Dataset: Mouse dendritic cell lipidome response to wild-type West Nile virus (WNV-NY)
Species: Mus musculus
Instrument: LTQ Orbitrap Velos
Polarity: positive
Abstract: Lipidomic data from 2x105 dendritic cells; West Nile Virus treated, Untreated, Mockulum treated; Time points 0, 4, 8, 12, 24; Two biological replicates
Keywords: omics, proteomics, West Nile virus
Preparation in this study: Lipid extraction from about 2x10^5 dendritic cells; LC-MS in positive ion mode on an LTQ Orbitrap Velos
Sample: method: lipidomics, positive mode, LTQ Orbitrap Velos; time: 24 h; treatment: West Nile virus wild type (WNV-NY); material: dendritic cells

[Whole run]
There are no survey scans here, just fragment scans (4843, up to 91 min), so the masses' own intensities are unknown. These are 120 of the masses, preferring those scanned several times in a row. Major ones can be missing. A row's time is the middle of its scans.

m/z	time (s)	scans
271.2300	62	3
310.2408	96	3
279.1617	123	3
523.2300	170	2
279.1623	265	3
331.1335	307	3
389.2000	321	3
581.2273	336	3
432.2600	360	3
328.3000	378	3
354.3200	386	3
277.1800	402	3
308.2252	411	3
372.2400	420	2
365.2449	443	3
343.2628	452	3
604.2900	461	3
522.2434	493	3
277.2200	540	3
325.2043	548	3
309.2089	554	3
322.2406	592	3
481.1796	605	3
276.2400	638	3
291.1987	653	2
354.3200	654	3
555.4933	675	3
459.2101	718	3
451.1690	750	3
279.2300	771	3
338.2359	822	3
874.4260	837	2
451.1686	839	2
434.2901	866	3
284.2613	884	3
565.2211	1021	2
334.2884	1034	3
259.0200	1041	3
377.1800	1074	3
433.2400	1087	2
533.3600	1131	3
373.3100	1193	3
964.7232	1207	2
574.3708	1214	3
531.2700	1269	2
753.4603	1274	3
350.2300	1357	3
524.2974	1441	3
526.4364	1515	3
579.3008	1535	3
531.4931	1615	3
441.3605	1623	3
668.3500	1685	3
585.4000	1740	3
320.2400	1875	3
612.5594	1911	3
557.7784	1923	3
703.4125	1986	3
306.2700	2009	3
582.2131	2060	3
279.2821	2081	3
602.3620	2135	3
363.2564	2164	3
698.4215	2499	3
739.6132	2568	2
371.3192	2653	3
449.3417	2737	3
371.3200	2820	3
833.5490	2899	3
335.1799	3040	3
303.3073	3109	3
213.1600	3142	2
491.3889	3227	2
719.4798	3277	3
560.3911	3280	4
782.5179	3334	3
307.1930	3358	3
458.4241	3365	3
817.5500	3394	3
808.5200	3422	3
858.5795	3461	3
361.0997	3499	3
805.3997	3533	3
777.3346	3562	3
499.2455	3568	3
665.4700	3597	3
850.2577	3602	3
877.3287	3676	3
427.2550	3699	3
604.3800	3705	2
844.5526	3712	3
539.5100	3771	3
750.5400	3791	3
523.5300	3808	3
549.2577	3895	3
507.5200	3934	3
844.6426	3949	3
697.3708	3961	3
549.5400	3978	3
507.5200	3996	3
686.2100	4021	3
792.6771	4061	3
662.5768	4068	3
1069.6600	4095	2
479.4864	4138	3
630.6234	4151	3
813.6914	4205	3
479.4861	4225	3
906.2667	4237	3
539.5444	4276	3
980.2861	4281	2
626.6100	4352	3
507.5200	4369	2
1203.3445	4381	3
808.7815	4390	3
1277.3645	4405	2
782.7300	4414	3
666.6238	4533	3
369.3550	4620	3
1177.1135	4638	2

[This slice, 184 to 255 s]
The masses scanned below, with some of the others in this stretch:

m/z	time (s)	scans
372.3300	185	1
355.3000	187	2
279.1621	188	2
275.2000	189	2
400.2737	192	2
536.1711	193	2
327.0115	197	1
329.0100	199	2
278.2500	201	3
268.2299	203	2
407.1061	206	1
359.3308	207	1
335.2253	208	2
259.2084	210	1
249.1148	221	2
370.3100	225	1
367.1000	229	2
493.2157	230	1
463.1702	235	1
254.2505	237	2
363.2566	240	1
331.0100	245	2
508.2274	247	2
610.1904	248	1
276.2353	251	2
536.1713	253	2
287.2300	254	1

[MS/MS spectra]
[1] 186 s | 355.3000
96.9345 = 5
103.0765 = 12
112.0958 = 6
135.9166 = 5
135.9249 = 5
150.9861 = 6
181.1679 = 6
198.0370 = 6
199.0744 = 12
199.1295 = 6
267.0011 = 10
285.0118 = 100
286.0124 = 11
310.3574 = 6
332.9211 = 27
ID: Reads as siloxane background ion.

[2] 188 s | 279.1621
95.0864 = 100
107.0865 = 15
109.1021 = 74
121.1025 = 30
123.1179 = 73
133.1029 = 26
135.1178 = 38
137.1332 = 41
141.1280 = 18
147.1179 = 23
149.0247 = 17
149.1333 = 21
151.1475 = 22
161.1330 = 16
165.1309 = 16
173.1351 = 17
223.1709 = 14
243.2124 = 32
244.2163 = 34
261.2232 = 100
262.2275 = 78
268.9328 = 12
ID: Ion C16H23O4+, likely [M+H]+ of C16H22O4; structure open. Class: Benzene and substituted derivatives.
Annotated peaks: 223.1709 C14H23O2+ (C2O2 lost); 161.1330 C12H17+; 149.1333 C11H17+; 149.0247 C8H5O3+; 147.1179 C11H15+; 141.1280 C9H17O+; 137.1332 C10H17+; 135.1178 C10H15+; 133.1029 C10H13+; 123.1179 C9H15+; 121.1025 C9H13+; 109.1021 C8H13+; 107.0865 C8H11+; 95.0864 C7H11+
Chance of each structure for C16H22O4 [M+H]+: Dibutyl phthalate, CCCCOC(=O)c1ccccc1C(=O)OCCCC (14%); Diisobutyl phthalate, CC(C)COC(=O)c1ccccc1C(=O)OCC(C)C (11%); MEHP, CCCCC(CC)COC(=O)c1ccccc1C(=O)O (4%); Octyl hydrogen phthalate, CCCCCCCCOC(=O)c1ccccc1C(=O)O (3%); none of these (68%)

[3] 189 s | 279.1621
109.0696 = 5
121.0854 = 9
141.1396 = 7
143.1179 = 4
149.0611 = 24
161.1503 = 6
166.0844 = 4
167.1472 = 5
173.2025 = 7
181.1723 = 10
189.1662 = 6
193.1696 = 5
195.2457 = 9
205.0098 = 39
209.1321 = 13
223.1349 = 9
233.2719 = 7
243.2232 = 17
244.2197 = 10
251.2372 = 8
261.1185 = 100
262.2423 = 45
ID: Ion formula C16H23O4+; adduct and structure open. A better scan would help confirm this. Much of the strong signal is not assigned to this ion.

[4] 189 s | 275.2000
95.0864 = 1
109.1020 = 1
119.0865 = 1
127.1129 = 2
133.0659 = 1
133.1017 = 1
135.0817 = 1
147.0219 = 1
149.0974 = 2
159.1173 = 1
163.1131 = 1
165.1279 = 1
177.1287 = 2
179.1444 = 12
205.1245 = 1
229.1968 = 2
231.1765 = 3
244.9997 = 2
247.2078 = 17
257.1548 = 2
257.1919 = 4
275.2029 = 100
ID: Tentative composition C18H27O2+.
Annotated peaks: 275.2029 C18H27O2+ precursor; 257.1919 C18H25O+ (H2O lost); 247.2078 C17H27O+ (CO lost); 231.1765 C16H23O+ (C2H4O lost); 229.1968 C17H25+ (CH2O2 lost); 205.1245 C13H17O2+ (C5H10 lost); 179.1444 C12H19O+ (C6H8O lost); 177.1287 C12H17O+ (C6H10O lost); 163.1131 C11H15O+; 159.1173 C12H15+; 149.0974 C10H13O+; 133.1017 C10H13+; 133.0659 C9H9O+; 127.1129 C8H15O+; 119.0865 C9H11+; 109.1020 C8H13+; 95.0864 C7H11+

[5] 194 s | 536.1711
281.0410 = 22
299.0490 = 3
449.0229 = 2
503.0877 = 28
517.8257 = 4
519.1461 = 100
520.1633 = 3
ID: Reads as siloxane background ion. A better scan would help confirm this.

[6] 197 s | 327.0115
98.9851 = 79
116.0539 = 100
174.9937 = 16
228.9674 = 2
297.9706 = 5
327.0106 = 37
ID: Ion C9H19Cl3O4P+, likely [M+H]+ of C9H18Cl3O4P; structure open.

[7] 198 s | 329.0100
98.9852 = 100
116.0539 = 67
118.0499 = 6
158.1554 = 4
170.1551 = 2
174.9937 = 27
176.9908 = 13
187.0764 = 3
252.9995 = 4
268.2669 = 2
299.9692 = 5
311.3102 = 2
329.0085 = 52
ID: Reads as inorganic or metal-containing ion. A better scan would help confirm this.

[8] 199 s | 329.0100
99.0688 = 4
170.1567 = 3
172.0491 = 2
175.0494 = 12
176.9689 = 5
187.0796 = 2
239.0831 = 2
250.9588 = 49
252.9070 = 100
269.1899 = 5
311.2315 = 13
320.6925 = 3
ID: Reads as inorganic or metal-containing ion.

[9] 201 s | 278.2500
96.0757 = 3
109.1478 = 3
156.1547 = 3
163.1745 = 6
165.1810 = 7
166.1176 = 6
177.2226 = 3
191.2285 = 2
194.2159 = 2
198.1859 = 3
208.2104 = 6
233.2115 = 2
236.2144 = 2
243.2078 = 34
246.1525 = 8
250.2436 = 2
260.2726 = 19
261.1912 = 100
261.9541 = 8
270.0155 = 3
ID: Ion formula C18H32NO+; adduct and structure open. A better scan would help confirm this. Much of the strong signal is not assigned to this ion.

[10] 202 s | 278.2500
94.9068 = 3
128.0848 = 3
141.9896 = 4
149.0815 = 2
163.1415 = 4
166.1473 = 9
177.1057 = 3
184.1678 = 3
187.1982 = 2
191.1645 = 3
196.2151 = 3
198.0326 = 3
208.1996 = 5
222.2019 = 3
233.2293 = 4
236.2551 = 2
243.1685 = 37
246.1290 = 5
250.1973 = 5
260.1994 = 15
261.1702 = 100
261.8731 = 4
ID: Ion formula C18H32NO+; adduct and structure open. A better scan would help confirm this. Much of the strong signal is not assigned to this ion.

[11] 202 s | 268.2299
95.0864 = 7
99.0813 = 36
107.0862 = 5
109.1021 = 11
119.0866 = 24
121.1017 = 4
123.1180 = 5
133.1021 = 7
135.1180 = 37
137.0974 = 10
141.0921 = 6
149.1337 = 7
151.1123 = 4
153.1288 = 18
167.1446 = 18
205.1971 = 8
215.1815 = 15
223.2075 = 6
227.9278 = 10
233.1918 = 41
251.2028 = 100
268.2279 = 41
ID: Ion formula C16H30NO2+; adduct and structure open.
Annotated peaks: 268.2279 C16H30NO2+ precursor; 251.2028 C16H27O2+ (NH3 lost); 233.1918 C16H25O+ (H2O + NH3 lost); 223.2075 C15H27O+ (CH3NO lost); 215.1815 C16H23+ (2 H2O + NH3 lost); 205.1971 C15H25+ (CH5NO2 lost); 167.1446 C11H19O+; 153.1288 C10H17O+; 149.1337 C11H17+; 141.0921 C8H13O2+; 137.0974 C9H13O+; 135.1180 C10H15+; 133.1021 C10H13+; 123.1180 C9H15+; 119.0866 C9H11+; 109.1021 C8H13+; 107.0862 C8H11+; 99.0813 C6H11O+; 95.0864 C7H11+

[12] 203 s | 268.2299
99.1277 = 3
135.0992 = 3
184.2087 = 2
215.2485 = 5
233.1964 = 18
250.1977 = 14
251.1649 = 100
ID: Ion formula C16H30NO2+; adduct and structure open. A better scan would help confirm this. Much of the strong signal is not assigned to this ion.

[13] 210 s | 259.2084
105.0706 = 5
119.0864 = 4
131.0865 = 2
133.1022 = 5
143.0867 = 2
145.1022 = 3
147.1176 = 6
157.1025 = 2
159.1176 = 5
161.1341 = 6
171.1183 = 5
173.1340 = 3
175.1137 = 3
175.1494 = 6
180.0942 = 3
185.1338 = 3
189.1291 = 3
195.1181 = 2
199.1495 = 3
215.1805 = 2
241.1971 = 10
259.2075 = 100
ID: Ion formula C18H27O+; adduct and structure open. Class: Fatty Acyls.
Annotated peaks: 259.2075 C18H27O+ precursor; 241.1971 C18H25+ (H2O lost); 215.1805 C16H23+ (C2H4O lost); 199.1495 C15H19+ (C3H8O lost); 189.1291 C13H17O+ (C5H10 lost); 185.1338 C14H17+ (C4H10O lost); 175.1494 C13H19+ (C5H8O lost); 175.1137 C12H15O+ (C6H12 lost); 173.1340 C13H17+ (C5H10O lost); 171.1183 C13H15+ (C5H12O lost); 161.1341 C12H17+ (C6H10O lost); 159.1176 C12H15+; 157.1025 C12H13+; 147.1176 C11H15+; 145.1022 C11H13+; 143.0867 C11H11+; 133.1022 C10H13+; 131.0865 C10H11+; 119.0864 C9H11+; 105.0706 C8H9+

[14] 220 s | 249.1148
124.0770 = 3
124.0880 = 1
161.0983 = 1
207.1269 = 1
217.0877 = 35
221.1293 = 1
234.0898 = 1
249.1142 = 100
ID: Tentative composition C14H17O4+.
Annotated peaks: 249.1142 C14H17O4+ precursor; 217.0877 C13H13O3+ (CH4O lost)

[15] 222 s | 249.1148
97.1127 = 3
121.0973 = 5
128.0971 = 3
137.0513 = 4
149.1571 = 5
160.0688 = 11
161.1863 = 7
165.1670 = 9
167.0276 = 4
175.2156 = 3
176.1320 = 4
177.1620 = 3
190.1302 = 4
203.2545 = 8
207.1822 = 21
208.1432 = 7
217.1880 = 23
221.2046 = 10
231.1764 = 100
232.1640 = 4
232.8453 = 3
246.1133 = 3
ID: Tentative composition C14H17O4+. A better scan would help confirm this. Much of the strong signal is not assigned to this ion.

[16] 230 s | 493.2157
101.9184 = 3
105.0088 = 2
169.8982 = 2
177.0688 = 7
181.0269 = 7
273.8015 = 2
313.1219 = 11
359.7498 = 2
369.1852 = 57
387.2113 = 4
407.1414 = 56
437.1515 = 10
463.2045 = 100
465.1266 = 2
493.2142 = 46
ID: Neutral losses: CH2O to 463.2045. Tentative formulas, best first: C27H35NaO5P+, score 0.12.

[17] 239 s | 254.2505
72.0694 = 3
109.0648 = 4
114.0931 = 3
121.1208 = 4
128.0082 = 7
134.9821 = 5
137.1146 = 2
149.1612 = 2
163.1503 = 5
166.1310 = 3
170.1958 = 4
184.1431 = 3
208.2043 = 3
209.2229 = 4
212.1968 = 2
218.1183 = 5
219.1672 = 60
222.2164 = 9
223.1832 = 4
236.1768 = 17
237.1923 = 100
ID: Ion formula C16H32NO+; adduct and structure open. A better scan would help confirm this. Much of the strong signal is not assigned to this ion.

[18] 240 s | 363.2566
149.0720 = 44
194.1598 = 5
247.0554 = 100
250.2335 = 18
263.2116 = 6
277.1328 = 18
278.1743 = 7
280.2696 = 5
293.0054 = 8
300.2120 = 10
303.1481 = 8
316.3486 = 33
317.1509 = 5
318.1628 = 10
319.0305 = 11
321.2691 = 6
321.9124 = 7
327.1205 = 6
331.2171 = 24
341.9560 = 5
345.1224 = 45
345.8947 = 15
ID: Tentative composition C22H35O4+. A better scan would help confirm this. Much of the strong signal is not assigned to this ion.

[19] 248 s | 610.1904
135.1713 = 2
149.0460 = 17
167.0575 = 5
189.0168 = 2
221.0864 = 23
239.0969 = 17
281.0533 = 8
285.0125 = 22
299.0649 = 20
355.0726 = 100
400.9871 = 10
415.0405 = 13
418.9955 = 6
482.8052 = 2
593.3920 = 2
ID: Reads as siloxane background ion.

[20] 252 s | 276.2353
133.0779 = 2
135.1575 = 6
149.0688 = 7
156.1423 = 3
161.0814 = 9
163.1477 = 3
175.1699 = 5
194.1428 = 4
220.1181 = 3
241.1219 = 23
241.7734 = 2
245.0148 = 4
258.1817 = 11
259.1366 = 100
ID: Ion formula C18H30NO+; adduct and structure open. A better scan would help confirm this. Much of the strong signal is not assigned to this ion.

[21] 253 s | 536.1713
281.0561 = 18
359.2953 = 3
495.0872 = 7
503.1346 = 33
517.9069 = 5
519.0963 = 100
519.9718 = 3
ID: Reads as siloxane background ion. A better scan would help confirm this.

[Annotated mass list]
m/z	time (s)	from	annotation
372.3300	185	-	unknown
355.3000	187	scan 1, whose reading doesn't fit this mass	unknown
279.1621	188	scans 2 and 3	probably C16H22O4 [M+H]+
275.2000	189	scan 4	tentatively C18H27O2+
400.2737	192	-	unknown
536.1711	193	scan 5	probably a siloxane background ion
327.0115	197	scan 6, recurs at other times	probably C9H18Cl3O4P [M+H]+ (perhaps background, or a peak's tail)
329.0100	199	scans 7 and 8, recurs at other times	probably an inorganic or metal-containing ion (perhaps background, or a peak's tail)
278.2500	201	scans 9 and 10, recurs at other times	probably C18H32NO+ (the spectrum may be mixed) (perhaps background, or a peak's tail)
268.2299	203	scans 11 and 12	C16H30NO2+
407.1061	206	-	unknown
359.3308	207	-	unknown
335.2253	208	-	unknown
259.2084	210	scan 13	C18H27O+
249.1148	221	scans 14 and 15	tentatively C14H17O4+
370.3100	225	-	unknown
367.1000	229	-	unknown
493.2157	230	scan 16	unknown
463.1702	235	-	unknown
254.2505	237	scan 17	probably C16H32NO+ (the spectrum may be mixed)
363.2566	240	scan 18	tentatively C22H35O4+ (the spectrum may be mixed)
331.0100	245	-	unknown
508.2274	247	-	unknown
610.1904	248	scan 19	probably a siloxane background ion
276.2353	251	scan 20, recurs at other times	probably C18H30NO+ (the spectrum may be mixed) (perhaps background, or a peak's tail)
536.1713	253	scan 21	probably a siloxane background ion
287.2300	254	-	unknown